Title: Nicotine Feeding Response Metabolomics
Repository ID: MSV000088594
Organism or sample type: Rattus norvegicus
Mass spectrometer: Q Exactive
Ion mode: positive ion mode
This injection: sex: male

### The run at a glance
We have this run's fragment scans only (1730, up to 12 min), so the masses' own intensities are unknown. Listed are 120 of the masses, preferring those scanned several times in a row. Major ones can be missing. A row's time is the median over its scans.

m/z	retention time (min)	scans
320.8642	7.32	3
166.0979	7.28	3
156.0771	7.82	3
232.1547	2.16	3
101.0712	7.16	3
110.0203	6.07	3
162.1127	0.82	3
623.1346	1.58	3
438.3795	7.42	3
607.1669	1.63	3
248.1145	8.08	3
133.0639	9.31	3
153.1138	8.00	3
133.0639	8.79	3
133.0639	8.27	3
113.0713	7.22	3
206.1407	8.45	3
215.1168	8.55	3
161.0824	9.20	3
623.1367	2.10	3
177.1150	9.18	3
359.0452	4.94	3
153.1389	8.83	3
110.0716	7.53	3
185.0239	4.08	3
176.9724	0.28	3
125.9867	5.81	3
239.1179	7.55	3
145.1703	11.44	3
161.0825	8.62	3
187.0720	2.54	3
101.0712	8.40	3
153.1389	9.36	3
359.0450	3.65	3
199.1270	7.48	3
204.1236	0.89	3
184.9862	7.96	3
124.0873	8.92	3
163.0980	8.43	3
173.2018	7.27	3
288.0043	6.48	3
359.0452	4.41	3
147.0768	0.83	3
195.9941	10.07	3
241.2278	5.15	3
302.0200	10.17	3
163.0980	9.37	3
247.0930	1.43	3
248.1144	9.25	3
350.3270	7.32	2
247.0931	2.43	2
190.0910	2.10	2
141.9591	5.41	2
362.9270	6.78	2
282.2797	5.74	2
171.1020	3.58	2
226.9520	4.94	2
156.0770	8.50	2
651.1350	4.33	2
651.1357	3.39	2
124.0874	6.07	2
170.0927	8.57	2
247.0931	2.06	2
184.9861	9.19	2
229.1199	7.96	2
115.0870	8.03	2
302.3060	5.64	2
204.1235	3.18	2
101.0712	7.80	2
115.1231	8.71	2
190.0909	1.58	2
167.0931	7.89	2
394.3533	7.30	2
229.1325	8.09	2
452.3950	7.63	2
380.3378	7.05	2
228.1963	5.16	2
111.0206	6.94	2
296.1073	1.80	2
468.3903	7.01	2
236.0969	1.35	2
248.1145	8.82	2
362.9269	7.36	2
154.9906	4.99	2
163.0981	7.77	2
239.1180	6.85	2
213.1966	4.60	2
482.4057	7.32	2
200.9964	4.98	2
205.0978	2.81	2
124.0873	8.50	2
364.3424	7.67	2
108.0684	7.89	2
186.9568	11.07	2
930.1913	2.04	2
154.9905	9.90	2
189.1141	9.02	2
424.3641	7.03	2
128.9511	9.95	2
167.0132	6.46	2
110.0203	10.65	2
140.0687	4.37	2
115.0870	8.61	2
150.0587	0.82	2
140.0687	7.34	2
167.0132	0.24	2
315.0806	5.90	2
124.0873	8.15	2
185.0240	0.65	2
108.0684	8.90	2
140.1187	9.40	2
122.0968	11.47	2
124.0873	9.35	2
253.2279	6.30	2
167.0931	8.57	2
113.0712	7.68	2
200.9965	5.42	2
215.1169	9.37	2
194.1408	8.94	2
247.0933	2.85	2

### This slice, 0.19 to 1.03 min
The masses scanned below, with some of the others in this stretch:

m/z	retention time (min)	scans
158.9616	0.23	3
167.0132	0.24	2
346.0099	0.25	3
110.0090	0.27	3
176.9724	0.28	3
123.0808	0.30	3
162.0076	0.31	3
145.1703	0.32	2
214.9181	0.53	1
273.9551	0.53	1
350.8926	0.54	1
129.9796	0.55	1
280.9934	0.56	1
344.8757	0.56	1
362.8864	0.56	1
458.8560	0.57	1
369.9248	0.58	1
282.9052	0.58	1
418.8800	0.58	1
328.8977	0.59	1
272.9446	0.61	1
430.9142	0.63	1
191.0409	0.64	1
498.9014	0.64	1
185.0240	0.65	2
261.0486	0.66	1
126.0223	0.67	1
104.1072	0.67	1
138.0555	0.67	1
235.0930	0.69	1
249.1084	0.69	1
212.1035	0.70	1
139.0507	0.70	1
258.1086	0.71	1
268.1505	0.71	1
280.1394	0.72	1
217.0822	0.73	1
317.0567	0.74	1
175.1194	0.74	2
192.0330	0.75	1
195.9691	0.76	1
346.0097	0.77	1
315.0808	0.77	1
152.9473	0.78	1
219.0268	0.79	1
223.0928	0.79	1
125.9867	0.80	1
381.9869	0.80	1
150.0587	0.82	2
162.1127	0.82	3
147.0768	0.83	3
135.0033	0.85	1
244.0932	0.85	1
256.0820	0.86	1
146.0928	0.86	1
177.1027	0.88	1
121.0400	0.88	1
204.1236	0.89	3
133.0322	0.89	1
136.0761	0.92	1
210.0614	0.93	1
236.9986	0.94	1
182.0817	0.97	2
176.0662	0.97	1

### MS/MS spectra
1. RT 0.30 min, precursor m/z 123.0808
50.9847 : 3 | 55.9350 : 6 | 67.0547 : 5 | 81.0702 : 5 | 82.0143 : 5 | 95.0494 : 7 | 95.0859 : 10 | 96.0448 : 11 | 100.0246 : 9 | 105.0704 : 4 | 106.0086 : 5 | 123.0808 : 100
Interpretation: C8H11O+; most likely C8H10O as [M+H]+. No structure assigned.

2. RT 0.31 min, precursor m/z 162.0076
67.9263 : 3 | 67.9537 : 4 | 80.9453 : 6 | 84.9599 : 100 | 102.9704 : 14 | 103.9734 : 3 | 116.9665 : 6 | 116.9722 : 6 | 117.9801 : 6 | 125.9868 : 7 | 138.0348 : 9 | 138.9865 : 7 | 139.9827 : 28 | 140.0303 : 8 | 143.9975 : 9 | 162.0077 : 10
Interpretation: Reads as inorganic or metal-containing ion. Confidence 0.80.

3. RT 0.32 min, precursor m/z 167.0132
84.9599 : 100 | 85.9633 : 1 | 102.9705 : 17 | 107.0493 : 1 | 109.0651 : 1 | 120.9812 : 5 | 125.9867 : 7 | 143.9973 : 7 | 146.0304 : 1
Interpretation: Reads as inorganic or metal-containing ion. Confidence 0.80.

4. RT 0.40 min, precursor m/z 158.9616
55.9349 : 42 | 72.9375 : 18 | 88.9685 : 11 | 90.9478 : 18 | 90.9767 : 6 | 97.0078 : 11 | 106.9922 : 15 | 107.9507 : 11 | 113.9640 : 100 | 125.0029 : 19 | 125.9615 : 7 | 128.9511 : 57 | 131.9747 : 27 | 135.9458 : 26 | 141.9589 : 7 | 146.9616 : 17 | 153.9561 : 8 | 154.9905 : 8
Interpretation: Reads as salt cluster ion. Confidence 0.80.

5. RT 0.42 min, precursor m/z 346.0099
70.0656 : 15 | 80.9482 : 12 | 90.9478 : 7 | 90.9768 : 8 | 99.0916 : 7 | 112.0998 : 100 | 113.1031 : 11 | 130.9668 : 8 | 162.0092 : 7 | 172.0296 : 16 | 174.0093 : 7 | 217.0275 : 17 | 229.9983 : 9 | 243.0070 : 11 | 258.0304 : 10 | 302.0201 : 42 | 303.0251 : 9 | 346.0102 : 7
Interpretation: Reads as iron adduct ion (FeC10H14N2O8+). A better scan would help confirm this. Confidence 0.70.

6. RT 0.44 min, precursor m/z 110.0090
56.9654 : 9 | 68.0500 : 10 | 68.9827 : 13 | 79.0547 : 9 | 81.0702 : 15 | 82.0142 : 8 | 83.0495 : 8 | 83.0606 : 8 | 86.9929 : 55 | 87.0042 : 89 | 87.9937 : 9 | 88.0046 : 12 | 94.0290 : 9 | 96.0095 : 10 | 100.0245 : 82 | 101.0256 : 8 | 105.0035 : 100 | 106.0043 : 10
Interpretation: Reads as magnesium adduct ion (MgC3H4NO2+). Confidence 0.96.

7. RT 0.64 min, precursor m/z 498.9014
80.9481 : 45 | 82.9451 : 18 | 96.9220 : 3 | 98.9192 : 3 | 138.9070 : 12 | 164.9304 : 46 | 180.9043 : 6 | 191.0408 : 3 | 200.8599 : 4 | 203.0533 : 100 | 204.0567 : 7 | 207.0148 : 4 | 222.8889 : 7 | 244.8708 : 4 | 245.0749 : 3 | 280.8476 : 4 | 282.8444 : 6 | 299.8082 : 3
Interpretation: Reads as salt cluster ion. Confidence 0.80.

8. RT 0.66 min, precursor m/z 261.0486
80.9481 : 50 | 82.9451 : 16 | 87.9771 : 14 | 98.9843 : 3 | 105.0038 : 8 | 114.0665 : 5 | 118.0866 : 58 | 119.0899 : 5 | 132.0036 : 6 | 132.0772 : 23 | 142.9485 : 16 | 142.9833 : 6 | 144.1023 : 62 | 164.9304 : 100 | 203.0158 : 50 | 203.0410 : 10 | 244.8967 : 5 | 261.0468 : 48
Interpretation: Tentative composition C7H14KN2O6+. This ion alone may not settle the call. Some main peaks are unassigned, so the spectrum may be mixed.

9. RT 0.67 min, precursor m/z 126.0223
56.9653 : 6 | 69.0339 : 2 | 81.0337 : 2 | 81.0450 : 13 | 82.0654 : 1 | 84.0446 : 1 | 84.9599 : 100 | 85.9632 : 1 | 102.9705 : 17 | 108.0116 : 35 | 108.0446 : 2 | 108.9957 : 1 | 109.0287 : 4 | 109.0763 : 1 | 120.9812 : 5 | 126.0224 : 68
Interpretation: Composition C2H8NO3S+; not identified further. Some main peaks are unassigned, so the spectrum may be mixed.

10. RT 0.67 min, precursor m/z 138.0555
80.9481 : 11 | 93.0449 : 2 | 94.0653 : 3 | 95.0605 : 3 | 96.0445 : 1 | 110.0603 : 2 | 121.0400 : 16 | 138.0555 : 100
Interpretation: Tentative composition C7H8NO2+.

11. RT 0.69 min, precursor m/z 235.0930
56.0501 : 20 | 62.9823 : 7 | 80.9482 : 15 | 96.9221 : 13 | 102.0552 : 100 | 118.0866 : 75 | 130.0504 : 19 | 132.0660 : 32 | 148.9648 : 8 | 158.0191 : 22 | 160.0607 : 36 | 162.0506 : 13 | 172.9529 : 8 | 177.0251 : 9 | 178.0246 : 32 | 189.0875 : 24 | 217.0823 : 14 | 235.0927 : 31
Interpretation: Tentatively Ethylenediaminetriacetic acid, O=C(O)CNCCN(CC(=O)O)CC(=O)O or a related isomer (C8H14N2O6, [M+H]+). Confidence 0.50. Class: Carboxylic acids and derivatives.
Annotated peaks:
- 235.0927 C8H15N2O6+ (precursor)
- 217.0823 C8H13N2O5+ (H2O lost)
- 189.0875 C7H13N2O4+ (CH2O2 lost)
- 160.0607 C6H10NO4+ (C2H5NO2 lost)
- 132.0660 C5H10NO3+
- 130.0504 C5H8NO3+
- 118.0866 C5H12NO2+
- 102.0552 C4H8NO2+
- 56.0501 C3H6N+
Structure candidates for C8H14N2O6 [M+H]+, most likely first:
- Ethylenediaminetriacetic acid, O=C(O)CNCCN(CC(=O)O)CC(=O)O (0.41)
- other (0.59)

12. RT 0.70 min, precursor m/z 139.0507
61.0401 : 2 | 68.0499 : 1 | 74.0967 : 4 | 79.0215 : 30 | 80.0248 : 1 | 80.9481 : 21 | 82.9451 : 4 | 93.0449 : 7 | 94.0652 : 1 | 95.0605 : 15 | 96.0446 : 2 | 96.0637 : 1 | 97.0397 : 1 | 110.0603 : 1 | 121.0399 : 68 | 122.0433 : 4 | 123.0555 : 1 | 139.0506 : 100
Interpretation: Likely Urocanic acid, O=C(O)C=Cc1cnc[nH]1 (C6H6N2O2, [M+H]+). Confidence 0.84.
Annotated peaks:
- 139.0506 C6H7N2O2+ (precursor)
- 121.0399 C6H5N2O+ (H2O lost)
- 95.0605 C5H7N2+ (CO2 lost)
- 93.0449 C5H5N2+ (CH2O2 lost)
Structure candidates for C6H6N2O2 [M+H]+, most likely first:
- Urocanic acid, O=C(O)C=Cc1cnc[nH]1 (0.84)
- other (0.16)

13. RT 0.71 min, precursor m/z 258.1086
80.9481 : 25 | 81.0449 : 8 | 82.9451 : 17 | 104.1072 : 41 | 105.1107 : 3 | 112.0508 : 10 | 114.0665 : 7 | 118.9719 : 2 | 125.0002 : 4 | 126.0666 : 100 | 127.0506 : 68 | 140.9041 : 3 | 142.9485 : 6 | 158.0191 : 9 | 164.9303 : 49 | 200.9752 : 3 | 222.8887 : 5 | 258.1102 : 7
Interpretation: Tentative composition C10H16N3O5+. Confidence 0.53.
Annotated peaks:
- 258.1102 C10H16N3O5+ (precursor)
- 158.0191 C4H4N3O4+
- 127.0506 C5H7N2O2+
- 126.0666 C5H8N3O+
- 114.0665 C4H8N3O+
- 112.0508 C4H6N3O+
- 81.0449 C4H5N2+

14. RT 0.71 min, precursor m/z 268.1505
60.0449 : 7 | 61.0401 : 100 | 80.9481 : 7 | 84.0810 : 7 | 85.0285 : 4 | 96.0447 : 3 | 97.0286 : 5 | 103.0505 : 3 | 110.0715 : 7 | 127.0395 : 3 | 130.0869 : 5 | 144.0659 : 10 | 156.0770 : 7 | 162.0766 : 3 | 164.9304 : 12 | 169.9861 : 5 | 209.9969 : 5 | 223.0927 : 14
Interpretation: Neutral losses: C2H7N to 223.0927. Low-mass fragments fit 144.0659 C6H10NO3+, 130.0869 C6H12NO2+, 84.0810 C5H10N+, 60.0449 C2H6NO+. Formula candidates: C9H22N3O6+ 0.28.

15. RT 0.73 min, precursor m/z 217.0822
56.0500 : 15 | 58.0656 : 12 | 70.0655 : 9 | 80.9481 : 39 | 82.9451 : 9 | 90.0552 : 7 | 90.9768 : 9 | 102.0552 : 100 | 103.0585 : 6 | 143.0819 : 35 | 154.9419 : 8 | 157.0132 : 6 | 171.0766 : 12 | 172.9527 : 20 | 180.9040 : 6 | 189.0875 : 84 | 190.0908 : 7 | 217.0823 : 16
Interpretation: C8H13N2O5+; most likely C8H12N2O5 as [M+H]+. No structure assigned. Confidence 0.81. Class: Carboxylic acids and derivatives.
Annotated peaks:
- 217.0823 C8H13N2O5+ (precursor)
- 189.0875 C7H13N2O4+ (CO lost)
- 171.0766 C7H11N2O3+ (CH2O2 lost)
- 157.0132 C6H5O5+ (C2H8N2 lost)
- 143.0819 C6H11N2O2+ (C2H2O3 lost)
- 102.0552 C4H8NO2+
- 90.0552 C3H8NO2+
- 70.0655 C4H8N+
- 58.0656 C3H8N+
- 56.0500 C3H6N+
Structure candidates, most likely first:
- Ethylenediaminetriacetic acid, O=C(O)CNCCN(CC(=O)O)CC(=O)O as [M+H-H2O]+ (0.06)
- 2-[4-(carboxymethyl)-3-oxopiperazin-1-yl]acetic acid, O=C(O)CN1CCN(CC(=O)O)C(=O)C1 as [M+H]+ (0.04)
- other (0.90)

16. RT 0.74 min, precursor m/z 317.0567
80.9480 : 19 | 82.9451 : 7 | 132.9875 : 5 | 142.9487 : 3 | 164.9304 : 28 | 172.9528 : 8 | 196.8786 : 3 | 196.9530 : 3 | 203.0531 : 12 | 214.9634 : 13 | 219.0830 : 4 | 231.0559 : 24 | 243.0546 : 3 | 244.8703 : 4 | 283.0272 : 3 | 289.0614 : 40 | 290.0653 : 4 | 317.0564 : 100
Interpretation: Neutral losses: CO to 289.0614, C3H2O3 to 231.0559.

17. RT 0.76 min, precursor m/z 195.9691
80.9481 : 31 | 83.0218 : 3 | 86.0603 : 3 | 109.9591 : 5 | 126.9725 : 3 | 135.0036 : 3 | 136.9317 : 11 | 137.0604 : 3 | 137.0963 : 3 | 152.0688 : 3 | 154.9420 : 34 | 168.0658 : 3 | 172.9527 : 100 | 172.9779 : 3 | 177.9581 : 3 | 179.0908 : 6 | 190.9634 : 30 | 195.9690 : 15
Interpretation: Reads as inorganic or metal-containing ion. Confidence 0.80.

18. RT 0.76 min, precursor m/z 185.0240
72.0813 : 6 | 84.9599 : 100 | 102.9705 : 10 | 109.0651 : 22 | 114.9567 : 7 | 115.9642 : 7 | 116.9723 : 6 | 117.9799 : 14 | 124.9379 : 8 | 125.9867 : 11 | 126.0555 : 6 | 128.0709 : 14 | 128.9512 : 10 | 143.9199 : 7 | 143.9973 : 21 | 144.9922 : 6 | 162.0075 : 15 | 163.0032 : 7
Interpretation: Reads as inorganic or metal-containing ion. A better scan would help confirm this. Confidence 0.78.

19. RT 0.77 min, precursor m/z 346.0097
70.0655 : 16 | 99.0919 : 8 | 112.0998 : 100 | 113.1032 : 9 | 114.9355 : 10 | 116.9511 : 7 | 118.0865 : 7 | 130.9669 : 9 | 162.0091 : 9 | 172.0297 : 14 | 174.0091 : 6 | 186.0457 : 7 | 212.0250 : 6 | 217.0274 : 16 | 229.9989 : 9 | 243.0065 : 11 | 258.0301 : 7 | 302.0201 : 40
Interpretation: Neutral losses: CO2 to 302.0201. Low-mass fragments fit 118.0865 C5H12NO2+, 99.0919 C5H11N2+, 70.0655 C4H8N+. Commonly read as 70.0655 (proline immonium), though other structures fit.

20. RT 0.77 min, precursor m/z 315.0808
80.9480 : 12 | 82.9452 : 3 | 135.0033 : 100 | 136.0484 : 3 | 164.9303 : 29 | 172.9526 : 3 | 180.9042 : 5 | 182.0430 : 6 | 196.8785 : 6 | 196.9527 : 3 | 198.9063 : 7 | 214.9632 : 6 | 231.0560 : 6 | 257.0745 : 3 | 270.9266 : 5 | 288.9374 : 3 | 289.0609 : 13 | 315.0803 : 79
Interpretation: Likely EDTA, O=C(O)CN(CCN(CC(=O)O)CC(=O)O)CC(=O)O (C10H16N2O8, [M+Na]+). Confidence 0.78. Class: Carboxylic acids and derivatives.
Annotated peaks:
- 315.0803 C10H16N2NaO8+ (precursor)
- 182.0430 C6H9NNaO4+
- 135.0033 C2H3N2O5+
Structure candidates for C10H16N2O8 [M+Na]+, most likely first:
- EDTA, O=C(O)CN(CCN(CC(=O)O)CC(=O)O)CC(=O)O (0.78)
- O=CC(O)N(CCN(CC(=O)O)CC(=O)O)CC(=O)O (0.05)
- CC(=O)ON(CCN(CC(=O)O)CC(=O)O)CC(=O)O (0.04)
- O=COCN(CCN(CC(=O)O)CC(=O)O)CC(=O)O (0.03)
- other (0.10)

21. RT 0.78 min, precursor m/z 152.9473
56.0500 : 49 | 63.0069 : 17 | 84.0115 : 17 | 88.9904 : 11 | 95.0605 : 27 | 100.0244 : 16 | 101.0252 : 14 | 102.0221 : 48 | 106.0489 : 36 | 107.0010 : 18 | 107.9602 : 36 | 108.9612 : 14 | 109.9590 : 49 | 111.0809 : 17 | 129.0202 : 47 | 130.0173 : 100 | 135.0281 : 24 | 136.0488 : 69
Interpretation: No annotation.

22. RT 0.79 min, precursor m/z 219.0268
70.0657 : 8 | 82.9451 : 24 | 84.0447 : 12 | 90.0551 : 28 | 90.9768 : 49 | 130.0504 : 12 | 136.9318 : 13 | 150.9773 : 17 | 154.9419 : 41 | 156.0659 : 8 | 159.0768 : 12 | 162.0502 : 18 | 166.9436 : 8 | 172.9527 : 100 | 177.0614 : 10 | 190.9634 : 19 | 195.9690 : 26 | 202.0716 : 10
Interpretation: Reads as inorganic or metal-containing ion. Confidence 0.80.

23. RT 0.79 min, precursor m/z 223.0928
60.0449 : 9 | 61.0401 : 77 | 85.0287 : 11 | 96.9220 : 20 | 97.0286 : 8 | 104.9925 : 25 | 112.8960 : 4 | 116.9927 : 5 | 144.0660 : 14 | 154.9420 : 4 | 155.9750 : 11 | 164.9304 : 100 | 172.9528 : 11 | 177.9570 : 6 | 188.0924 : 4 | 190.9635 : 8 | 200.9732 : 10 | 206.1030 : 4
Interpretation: C7H15N2O6+; most likely C7H14N2O6 as [M+H]+. No structure assigned. Some main peaks are unassigned, so the spectrum may be mixed.

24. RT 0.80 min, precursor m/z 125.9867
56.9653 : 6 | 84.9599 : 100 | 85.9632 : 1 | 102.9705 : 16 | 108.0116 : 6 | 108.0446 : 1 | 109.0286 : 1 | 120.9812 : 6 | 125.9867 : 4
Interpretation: Reads as calcium adduct ion (CaC3H4NO2+). Confidence 0.65.

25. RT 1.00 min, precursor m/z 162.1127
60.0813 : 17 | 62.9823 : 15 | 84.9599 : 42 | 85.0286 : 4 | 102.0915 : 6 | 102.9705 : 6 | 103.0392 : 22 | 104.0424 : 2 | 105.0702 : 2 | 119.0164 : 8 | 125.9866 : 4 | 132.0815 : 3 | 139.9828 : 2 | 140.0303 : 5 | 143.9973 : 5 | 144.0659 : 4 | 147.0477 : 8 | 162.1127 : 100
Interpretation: Composition C7H16NO3+; not identified further.

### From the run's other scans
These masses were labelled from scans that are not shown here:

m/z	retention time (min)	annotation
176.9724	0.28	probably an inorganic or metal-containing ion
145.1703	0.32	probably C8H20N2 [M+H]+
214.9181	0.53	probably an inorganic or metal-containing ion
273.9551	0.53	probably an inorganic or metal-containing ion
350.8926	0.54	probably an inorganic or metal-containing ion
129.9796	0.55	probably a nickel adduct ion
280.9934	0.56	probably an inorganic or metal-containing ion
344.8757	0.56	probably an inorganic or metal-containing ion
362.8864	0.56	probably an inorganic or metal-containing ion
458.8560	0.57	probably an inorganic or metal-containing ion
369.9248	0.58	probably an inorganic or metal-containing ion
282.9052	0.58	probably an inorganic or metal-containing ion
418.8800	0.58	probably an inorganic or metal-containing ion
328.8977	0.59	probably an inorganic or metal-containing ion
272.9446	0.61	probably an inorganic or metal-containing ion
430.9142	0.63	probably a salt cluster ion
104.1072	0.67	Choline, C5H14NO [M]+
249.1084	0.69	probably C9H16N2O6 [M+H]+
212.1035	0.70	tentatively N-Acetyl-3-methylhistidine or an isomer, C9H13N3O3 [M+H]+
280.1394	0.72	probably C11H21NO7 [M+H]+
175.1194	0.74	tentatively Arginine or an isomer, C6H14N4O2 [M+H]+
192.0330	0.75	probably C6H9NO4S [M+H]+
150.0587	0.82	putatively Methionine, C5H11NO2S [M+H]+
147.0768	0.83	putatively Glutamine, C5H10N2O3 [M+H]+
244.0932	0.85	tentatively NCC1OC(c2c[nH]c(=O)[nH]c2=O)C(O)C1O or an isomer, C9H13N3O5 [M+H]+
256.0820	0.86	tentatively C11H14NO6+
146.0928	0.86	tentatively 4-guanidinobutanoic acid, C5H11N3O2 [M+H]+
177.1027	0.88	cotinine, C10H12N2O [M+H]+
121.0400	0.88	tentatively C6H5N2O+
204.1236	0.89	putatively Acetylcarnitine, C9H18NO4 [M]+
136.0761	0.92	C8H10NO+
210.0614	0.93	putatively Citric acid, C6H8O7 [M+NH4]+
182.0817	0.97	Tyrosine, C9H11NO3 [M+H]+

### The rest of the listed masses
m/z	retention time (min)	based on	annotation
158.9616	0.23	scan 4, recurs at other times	probably a salt cluster ion (perhaps background, or a peak's tail)
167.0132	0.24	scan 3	probably an inorganic or metal-containing ion
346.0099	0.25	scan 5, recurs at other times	probably an iron adduct ion (perhaps background, or a peak's tail)
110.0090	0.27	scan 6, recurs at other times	probably a magnesium adduct ion (perhaps background, or a peak's tail)
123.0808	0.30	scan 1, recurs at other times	probably C8H10O [M+H]+ (perhaps background, or a peak's tail)
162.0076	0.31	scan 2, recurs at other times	probably an inorganic or metal-containing ion (perhaps background, or a peak's tail)
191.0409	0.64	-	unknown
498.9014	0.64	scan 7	probably a salt cluster ion
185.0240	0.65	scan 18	probably an inorganic or metal-containing ion
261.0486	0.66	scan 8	tentatively C7H14KN2O6+ (the spectrum may be mixed)
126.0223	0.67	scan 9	probably C2H8NO3S+ (the spectrum may be mixed)
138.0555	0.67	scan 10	tentatively C7H8NO2+
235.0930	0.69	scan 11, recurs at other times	tentatively Ethylenediaminetriacetic acid or an isomer, C8H14N2O6 [M+H]+ (perhaps background, or a peak's tail)
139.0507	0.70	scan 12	likely Urocanic acid, C6H6N2O2 [M+H]+
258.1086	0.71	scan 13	tentatively C10H16N3O5+
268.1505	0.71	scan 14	unknown
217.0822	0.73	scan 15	probably C8H12N2O5 [M+H]+
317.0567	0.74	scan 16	unknown
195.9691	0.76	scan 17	probably an inorganic or metal-containing ion
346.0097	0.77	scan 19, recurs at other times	unknown (perhaps background, or a peak's tail)
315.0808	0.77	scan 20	likely EDTA, C10H16N2O8 [M+Na]+, usually a lab contaminant
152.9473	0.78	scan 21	unknown
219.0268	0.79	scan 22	probably an inorganic or metal-containing ion
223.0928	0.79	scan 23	probably C7H14N2O6 [M+H]+ (the spectrum may be mixed)
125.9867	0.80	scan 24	probably a calcium adduct ion
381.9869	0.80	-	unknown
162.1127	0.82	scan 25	probably C7H16NO3+
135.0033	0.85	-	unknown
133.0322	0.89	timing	probably [M+H-NH3]+ of the molecule that gives 150.0587 (putatively Methionine)
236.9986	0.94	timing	probably [M+2Na-H]+ of the molecule that gives 210.0614 (putatively Citric acid)
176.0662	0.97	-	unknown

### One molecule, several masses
- At 0.82 min, 2 masses probably come from one molecule, putatively Methionine (C5H11NO2S): 150.0587 [M+H]+ and 133.0322 [M+H-NH3]+.
- At 0.93 min, 2 masses probably come from one molecule, putatively Citric acid (C6H8O7): 210.0614 [M+NH4]+ and 236.9986 [M+2Na-H]+.